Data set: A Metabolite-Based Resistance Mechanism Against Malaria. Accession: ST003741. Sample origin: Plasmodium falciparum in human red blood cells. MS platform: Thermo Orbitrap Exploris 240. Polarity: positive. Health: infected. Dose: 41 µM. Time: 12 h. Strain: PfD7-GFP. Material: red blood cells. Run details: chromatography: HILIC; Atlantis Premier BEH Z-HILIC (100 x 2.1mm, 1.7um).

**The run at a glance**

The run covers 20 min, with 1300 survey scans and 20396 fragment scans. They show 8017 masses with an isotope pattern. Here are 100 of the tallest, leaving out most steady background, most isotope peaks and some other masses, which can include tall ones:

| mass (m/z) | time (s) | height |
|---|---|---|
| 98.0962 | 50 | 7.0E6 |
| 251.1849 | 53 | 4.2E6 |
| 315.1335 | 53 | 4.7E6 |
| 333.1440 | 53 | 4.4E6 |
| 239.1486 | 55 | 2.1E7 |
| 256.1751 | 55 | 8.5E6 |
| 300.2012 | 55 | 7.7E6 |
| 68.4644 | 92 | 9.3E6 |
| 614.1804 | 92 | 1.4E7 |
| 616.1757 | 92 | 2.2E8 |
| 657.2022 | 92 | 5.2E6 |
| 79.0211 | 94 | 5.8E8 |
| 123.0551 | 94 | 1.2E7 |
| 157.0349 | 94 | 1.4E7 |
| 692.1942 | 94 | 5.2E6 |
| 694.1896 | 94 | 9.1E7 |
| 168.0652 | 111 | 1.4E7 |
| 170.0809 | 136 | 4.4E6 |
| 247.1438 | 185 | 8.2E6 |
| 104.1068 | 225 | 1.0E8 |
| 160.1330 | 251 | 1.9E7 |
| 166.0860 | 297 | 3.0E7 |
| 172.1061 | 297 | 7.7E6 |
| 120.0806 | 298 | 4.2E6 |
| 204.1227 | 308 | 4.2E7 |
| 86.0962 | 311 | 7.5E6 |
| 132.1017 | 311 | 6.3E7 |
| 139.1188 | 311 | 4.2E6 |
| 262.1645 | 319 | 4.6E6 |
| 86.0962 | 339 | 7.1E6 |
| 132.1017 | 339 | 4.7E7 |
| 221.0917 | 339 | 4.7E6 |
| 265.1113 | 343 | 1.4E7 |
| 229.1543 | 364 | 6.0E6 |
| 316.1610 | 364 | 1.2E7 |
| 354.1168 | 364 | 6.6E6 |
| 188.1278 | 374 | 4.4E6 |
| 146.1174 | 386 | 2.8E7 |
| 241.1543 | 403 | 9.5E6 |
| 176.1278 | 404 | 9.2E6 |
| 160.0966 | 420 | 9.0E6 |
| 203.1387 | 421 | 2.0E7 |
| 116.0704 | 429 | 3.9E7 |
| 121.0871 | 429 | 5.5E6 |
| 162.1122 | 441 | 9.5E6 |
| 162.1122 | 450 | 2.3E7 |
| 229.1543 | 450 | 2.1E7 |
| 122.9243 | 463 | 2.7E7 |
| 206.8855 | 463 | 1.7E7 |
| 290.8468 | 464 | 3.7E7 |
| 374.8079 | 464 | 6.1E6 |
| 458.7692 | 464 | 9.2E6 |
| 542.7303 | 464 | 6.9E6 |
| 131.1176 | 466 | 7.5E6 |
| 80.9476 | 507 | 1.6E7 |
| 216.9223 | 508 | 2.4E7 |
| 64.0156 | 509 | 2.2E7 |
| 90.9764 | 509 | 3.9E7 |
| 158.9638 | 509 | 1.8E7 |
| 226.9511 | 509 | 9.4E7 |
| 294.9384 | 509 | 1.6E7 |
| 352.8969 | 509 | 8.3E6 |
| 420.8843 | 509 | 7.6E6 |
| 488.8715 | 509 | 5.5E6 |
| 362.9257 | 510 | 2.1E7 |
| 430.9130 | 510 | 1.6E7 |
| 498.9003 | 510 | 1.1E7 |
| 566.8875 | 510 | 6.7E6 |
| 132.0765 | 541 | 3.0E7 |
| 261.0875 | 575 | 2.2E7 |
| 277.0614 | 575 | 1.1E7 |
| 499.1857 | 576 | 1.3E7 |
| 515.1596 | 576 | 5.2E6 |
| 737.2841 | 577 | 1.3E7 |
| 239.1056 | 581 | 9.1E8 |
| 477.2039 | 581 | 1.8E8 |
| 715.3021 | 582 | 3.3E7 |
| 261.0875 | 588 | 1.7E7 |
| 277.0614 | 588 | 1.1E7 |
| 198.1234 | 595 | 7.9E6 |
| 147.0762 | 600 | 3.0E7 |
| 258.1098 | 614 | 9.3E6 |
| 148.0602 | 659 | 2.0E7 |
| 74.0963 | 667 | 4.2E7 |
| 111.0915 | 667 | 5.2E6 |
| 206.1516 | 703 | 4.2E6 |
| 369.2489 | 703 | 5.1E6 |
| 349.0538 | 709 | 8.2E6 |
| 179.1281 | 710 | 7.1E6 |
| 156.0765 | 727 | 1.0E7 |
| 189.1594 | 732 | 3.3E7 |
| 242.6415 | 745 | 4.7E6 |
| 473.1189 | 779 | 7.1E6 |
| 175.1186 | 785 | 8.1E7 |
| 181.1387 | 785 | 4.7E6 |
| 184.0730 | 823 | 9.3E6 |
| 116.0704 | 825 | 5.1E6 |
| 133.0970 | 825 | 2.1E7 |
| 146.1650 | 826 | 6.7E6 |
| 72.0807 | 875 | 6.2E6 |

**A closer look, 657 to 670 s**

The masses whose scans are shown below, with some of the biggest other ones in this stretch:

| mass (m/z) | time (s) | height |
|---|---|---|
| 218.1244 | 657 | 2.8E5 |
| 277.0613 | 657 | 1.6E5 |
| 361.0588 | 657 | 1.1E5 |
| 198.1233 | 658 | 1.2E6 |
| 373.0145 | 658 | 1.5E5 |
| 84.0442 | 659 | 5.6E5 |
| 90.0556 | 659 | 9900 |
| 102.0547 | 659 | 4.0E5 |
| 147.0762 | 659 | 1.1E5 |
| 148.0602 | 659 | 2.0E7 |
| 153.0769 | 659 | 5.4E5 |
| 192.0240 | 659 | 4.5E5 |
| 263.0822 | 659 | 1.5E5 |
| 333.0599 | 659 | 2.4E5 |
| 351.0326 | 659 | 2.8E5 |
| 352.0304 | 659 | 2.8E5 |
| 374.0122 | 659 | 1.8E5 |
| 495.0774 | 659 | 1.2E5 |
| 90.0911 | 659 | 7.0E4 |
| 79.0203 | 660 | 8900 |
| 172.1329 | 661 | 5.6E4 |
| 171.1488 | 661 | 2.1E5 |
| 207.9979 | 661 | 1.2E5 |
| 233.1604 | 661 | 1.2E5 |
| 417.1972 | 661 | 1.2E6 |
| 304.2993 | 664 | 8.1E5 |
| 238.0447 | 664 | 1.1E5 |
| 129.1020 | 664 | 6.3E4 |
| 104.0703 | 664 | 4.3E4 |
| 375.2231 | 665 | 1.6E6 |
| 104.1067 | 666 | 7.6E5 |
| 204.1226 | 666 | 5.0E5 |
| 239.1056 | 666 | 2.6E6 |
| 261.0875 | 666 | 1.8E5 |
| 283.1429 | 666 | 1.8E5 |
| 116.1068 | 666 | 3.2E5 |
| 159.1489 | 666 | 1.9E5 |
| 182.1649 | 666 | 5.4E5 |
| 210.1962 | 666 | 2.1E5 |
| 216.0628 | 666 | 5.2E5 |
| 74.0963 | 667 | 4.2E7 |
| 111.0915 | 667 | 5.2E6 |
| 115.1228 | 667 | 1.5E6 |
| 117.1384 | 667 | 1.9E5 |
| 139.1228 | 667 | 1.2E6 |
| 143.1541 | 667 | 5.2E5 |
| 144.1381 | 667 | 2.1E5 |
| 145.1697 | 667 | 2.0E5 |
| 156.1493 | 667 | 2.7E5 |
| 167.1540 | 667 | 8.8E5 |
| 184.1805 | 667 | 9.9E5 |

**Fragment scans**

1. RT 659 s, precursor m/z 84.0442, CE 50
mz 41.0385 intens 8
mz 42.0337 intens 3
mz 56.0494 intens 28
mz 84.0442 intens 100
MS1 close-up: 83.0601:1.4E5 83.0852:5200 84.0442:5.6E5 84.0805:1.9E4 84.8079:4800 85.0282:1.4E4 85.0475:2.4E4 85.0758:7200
Ion formula C4H6NO+; adduct and structure open. Possibly formed in the source.
Peak formulas, by exact mass: m/z 41.0385 C3H5+; m/z 42.0337 C2H4N+; m/z 56.0494 C3H6N+; m/z 84.0442 precursor

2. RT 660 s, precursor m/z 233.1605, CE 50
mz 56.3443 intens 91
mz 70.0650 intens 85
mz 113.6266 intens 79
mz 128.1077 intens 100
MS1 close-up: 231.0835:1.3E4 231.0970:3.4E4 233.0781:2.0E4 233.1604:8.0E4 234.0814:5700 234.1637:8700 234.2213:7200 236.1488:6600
Best ion formula, uncertain: C9H21N4O3+.
Peak formulas, by exact mass: m/z 70.0650 C4H8N+; m/z 128.1077 C7H14NO+

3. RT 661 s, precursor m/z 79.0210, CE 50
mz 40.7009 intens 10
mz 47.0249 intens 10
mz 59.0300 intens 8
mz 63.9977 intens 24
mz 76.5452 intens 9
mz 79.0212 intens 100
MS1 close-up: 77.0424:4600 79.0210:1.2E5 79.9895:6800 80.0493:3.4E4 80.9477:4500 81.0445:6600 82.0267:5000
Likely formula C2H6OS ([M+H]+, ion C2H7OS+).

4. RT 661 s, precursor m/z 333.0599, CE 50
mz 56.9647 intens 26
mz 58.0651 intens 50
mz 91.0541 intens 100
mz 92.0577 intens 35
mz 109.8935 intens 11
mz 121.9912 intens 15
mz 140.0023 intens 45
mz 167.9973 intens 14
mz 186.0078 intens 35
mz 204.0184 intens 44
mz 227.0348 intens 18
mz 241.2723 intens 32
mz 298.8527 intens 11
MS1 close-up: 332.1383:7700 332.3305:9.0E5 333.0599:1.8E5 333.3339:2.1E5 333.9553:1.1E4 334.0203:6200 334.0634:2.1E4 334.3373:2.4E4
Mass differences fit C5H7NO3 to 204.0184. No confident formula. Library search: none. The spectrum may be mixed.

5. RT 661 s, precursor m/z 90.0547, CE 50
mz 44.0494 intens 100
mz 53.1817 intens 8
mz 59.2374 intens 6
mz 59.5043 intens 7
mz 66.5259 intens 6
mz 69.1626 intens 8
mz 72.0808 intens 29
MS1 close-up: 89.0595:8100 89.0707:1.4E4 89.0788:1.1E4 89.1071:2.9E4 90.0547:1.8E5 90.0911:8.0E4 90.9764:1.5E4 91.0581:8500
Tentatively Alanine, CC(N)C(=O)O (C3H7NO2, [M+H]+). Class: Carboxylic acids and derivatives.
Peak formulas, by exact mass: m/z 44.0494 C2H6N+
Chance of each structure for C3H7NO2 [M+H]+: Alanine, CC(N)C(=O)O, p=0.51; Sarcosine, CNCC(=O)O, p=0.13; something else, p=0.36

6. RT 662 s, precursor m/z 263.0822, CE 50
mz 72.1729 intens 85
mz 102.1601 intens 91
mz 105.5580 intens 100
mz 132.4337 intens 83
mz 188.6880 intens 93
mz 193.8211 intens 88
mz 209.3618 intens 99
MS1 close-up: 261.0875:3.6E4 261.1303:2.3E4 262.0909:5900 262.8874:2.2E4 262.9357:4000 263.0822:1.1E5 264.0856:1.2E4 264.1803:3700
Best ion formula, uncertain: C8H20KN2O3S+. Another ion of the same compound would help confirm this. Much of the strong signal is not assigned to this ion.

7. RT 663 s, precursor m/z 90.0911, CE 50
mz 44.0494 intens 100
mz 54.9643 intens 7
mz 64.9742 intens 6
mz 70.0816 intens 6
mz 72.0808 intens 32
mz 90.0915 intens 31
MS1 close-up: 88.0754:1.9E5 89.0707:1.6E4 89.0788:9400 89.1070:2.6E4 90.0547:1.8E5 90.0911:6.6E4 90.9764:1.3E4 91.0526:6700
Tentatively Dimethylethanolamine, CN(C)CCO (C4H11NO, [M+H]+). The spectrum may be mixed.
Peak formulas, by exact mass: m/z 44.0494 C2H6N+; m/z 72.0808 C4H10N+; m/z 90.0915 precursor
Chance of each structure for C4H11NO [M+H]+: Dimethylethanolamine, CN(C)CCO, p=0.70; 2-(ethylamino)ethanol, CCNCCO, p=0.06; something else, p=0.24

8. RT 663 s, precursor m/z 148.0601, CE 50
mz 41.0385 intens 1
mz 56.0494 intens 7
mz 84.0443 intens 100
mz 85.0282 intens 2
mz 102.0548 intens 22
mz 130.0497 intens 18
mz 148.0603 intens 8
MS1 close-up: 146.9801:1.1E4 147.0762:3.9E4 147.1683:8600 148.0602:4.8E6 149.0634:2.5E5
glutamic acid, C5H9NO4, [M+H]+, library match (level 2). SMILES NC(CCC(=O)O)C(=O)O.
Peak formulas, by exact mass: m/z 56.0494 C3H6N+; m/z 84.0443 C4H6NO+; m/z 85.0282 C4H5O2+; m/z 102.0548 C4H8NO2+; m/z 130.0497 C5H8NO3+; m/z 148.0603 precursor

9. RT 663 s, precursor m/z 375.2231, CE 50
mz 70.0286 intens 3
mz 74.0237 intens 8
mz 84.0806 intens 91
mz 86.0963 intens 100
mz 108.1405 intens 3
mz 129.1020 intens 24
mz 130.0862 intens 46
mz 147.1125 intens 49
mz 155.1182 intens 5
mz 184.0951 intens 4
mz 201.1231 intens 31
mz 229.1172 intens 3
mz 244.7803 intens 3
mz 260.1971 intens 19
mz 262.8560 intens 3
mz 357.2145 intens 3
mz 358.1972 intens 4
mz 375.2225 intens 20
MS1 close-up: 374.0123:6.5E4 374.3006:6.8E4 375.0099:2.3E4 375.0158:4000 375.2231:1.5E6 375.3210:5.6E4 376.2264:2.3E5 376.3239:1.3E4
Likely formula C16H30N4O6 ([M+H]+, ion C16H31N4O6+).
Peak formulas, by exact mass: m/z 74.0237 C2H4NO2+; m/z 84.0806 C5H10N+; m/z 86.0963 C5H12N+; m/z 129.1020 C6H13N2O+; m/z 130.0862 C6H12NO2+; m/z 147.1125 C6H15N2O2+; m/z 155.1182 C8H15N2O+; m/z 201.1231 C9H17N2O3+; m/z 260.1971 C12H26N3O3+; m/z 358.1972 C16H28N3O6+; m/z 375.2225 precursor
Chance of each structure for C16H30N4O6 [M+H]+: aspartylleucyllysine, CC(C)CC(NC(=O)C(N)CC(=O)O)C(=O)NC(CCCCN)C(=O)O, p=0.10; aspartylisoleucyllysine, CCC(C)C(NC(=O)C(N)CC(=O)O)C(=O)NC(CCCCN)C(=O)O, p=0.09; something else, p=0.81

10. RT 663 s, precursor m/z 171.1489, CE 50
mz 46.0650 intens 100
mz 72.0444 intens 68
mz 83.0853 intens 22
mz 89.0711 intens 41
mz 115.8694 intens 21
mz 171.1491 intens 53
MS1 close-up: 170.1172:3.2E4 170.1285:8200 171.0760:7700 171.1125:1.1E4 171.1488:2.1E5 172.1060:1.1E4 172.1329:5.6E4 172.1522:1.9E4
Likely formula C9H18N2O ([M+H]+, ion C9H19N2O+).
Peak formulas, by exact mass: m/z 46.0650 C2H8N+; m/z 72.0444 C3H6NO+; m/z 83.0853 C6H11+; m/z 89.0711 C3H9N2O+; m/z 171.1491 precursor
Chance of each structure for C9H18N2O [M+H]+: 3-Cyclohexyl-1,1-dimethylurea, CN(C)C(=O)NC1CCCCC1, p=0.42; something else, p=0.58

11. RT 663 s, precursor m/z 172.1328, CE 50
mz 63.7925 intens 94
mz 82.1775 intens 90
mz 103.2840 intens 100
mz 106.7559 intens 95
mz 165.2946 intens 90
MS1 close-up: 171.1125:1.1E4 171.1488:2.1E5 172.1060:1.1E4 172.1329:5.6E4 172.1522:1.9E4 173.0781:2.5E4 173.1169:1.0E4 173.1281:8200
Ion formula C9H18NO2+; adduct and structure open. A better scan would help confirm this. Much of the strong signal is not assigned to this ion.

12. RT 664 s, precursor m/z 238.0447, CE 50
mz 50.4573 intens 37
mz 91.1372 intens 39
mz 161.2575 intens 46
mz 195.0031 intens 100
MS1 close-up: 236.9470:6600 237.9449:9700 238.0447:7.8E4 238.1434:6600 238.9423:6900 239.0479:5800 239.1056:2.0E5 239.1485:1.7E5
Best ion formula, uncertain: C5H14NNaO6P+. A better scan would help confirm this. Much of the strong signal is not assigned to this ion.

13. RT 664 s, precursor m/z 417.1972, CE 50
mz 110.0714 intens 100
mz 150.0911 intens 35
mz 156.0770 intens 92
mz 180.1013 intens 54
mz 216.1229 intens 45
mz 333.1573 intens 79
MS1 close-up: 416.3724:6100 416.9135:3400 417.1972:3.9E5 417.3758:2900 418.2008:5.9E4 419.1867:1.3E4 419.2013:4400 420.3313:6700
Best ion formula, uncertain: C17H29N4O8+.
Peak formulas, by exact mass: m/z 110.0714 C5H8N3+; m/z 150.0911 C9H12NO+; m/z 156.0770 C6H10N3O2+; m/z 180.1013 C10H14NO2+; m/z 216.1229 C10H18NO4+
Chance of each structure for C17H28N4O8 [M+H]+: CC(C)C(NCC(=O)C(O)C(O)C(O)CO)C(=O)NC(Cc1cnc[nH]1)C(=O)O (in silico), p=0.13; CC(C)C(NCC1(O)OCC(O)C(O)C1O)C(=O)NC(Cc1cnc[nH]1)C(=O)O, p=0.07; something else, p=0.80

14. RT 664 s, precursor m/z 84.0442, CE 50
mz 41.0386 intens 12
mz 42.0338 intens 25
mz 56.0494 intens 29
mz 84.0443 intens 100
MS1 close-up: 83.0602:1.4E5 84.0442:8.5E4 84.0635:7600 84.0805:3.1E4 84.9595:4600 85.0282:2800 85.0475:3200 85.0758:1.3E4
Comes out with scan 8, whose fragments include this mass, so it may be a piece broken off in the ion source. Without that clue: Ion formula C4H6NO+; adduct and structure open. Possibly formed in the source.
Peak formulas, by exact mass: m/z 41.0386 C3H5+; m/z 42.0338 C2H4N+; m/z 56.0494 C3H6N+; m/z 84.0443 precursor

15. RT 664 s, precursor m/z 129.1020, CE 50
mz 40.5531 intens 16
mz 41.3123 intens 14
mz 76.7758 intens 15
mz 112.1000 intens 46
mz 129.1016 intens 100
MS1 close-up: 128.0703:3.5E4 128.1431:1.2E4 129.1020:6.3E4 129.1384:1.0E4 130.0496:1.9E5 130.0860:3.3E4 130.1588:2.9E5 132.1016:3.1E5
Ion formula C6H13N2O+; adduct and structure open. A better scan would help confirm this.
Chance of each structure for C6H12N2O [M+H]+: 1-oxido-4-aza-1-azoniabicyclo[2.2.2]octane, [O-][N+]12CCN(CC1)CC2, p=0.32; something else, p=0.68

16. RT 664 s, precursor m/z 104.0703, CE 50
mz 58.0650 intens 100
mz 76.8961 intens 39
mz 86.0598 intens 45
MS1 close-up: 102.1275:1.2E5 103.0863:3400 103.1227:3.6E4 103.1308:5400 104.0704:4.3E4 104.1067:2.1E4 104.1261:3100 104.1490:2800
Likely formula C4H9NO2 ([M+H]+, ion C4H10NO2+).
Peak formulas, by exact mass: m/z 58.0650 C3H8N+; m/z 86.0598 C4H8NO+

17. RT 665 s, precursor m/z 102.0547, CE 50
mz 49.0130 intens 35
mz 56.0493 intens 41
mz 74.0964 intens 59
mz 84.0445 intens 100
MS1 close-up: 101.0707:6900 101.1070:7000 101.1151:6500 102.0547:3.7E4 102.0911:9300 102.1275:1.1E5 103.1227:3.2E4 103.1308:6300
Comes out with scan 8, which has this ion among its fragments, so it may be a piece formed before the scan. Going by this scan only: Ion formula C4H8NO2+; adduct and structure open. Possibly formed in the source.
Peak formulas, by exact mass: m/z 56.0493 C3H6N+; m/z 84.0445 C4H6NO+

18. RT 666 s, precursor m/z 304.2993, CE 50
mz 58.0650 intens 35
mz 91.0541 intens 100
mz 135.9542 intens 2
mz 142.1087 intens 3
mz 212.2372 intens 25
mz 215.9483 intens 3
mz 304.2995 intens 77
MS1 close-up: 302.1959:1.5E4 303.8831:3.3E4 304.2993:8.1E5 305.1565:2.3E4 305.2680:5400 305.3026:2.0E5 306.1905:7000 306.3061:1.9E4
Benzododecinium, CCCCCCCCCCCC[N+](C)(C)Cc1ccccc1 or a close isomer (C21H38N, [M]+). Class: Benzene and substituted derivatives.
Peak formulas, by exact mass: m/z 58.0650 C3H8N+; m/z 91.0541 C7H7+; m/z 212.2372 C14H30N+; m/z 304.2995 precursor

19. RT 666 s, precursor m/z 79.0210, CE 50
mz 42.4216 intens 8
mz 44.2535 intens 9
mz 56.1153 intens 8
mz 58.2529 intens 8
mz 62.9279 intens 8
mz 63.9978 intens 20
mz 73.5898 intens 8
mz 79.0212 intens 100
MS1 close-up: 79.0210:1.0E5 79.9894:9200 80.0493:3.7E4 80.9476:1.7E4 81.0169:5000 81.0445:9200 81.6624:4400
Ion formula C2H7OS+; adduct and structure open. A better scan would help confirm this.

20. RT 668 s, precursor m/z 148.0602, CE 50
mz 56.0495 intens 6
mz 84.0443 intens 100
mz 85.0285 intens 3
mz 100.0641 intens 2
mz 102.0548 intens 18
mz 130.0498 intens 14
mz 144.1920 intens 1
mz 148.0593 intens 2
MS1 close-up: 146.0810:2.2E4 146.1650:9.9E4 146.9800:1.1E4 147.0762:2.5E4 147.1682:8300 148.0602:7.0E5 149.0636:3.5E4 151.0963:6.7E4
glutamic acid, C5H9NO4, [M+H]+, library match (level 2). SMILES NC(CCC(=O)O)C(=O)O.
Peak formulas, by exact mass: m/z 56.0495 C3H6N+; m/z 84.0443 C4H6NO+; m/z 85.0285 C4H5O2+; m/z 102.0548 C4H8NO2+; m/z 130.0498 C5H8NO3+; m/z 148.0593 precursor

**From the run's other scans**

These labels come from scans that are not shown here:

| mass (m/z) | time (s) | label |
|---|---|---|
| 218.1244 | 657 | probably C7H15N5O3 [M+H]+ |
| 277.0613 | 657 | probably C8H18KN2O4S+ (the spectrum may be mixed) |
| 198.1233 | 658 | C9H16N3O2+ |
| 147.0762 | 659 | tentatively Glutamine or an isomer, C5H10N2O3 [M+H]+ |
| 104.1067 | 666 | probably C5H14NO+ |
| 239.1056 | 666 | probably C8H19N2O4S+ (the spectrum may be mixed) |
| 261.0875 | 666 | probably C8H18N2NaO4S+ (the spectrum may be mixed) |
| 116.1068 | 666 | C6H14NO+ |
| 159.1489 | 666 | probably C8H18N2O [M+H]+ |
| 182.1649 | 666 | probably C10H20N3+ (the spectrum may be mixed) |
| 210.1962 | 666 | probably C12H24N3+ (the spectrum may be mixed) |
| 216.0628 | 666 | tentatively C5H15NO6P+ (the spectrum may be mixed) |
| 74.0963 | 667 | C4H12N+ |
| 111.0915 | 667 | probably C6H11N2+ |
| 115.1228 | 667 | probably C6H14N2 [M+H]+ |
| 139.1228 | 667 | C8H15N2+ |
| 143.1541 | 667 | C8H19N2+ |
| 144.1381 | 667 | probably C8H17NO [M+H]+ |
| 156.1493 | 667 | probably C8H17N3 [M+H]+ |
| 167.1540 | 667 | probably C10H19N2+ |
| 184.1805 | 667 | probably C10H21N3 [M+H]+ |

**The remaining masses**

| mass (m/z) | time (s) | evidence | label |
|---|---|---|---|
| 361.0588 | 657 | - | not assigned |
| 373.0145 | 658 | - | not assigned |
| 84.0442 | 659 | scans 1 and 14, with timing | C4H6NO+, probably an in-source fragment of the molecule that gives 148.0602 (putatively glutamic acid) |
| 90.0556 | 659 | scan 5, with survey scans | probably an isotope peak of 88.0576, and not the ion that its scan alone suggests |
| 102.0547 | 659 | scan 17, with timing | C4H8NO2+, probably an in-source fragment of the molecule that gives 148.0602 (putatively glutamic acid) |
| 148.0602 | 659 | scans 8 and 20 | putatively glutamic acid, C5H9NO4 [M+H]+ |
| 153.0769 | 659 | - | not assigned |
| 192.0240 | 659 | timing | probably [M+2Na-H]+ of the molecule that gives 148.0602 (putatively glutamic acid) |
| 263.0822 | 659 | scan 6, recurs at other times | tentatively C8H20KN2O3S+ (the spectrum may be mixed) (perhaps background, or a peak's tail) |
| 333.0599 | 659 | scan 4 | not assigned |
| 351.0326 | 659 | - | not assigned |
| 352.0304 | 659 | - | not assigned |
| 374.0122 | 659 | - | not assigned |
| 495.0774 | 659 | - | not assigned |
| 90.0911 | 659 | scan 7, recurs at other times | tentatively Dimethylethanolamine, C4H11NO [M+H]+ (the spectrum may be mixed) (perhaps background, or a peak's tail) |
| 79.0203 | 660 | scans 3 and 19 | probably C2H6OS [M+H]+ |
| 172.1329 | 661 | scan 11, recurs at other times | probably C9H18NO2+ (the spectrum may be mixed) (perhaps background, or a peak's tail) |
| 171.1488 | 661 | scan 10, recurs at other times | probably C9H18N2O [M+H]+ (perhaps background, or a peak's tail) |
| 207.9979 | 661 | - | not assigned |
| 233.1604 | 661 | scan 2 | tentatively C9H21N4O3+ |
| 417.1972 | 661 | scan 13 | tentatively C17H29N4O8+ |
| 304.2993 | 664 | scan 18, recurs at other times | Benzododecinium or an isomer, C21H38N [M]+, usually a lab contaminant (perhaps background, or a peak's tail) |
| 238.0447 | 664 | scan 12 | tentatively C5H14NNaO6P+ (the spectrum may be mixed) |
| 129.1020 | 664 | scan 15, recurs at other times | probably C6H13N2O+ (perhaps background, or a peak's tail) |
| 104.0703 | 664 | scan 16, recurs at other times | probably C4H9NO2 [M+H]+ (perhaps background, or a peak's tail) |
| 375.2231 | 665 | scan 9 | probably C16H30N4O6 [M+H]+ |
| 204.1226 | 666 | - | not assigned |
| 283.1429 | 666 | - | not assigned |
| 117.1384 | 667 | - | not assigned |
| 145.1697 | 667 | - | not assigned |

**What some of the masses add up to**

- At 659 s, 4 masses probably come from one molecule, putatively glutamic acid (C5H9NO4): 148.0602 [M+H]+, 192.0240 [M+2Na-H]+, 84.0442 fragment and 102.0547 fragment.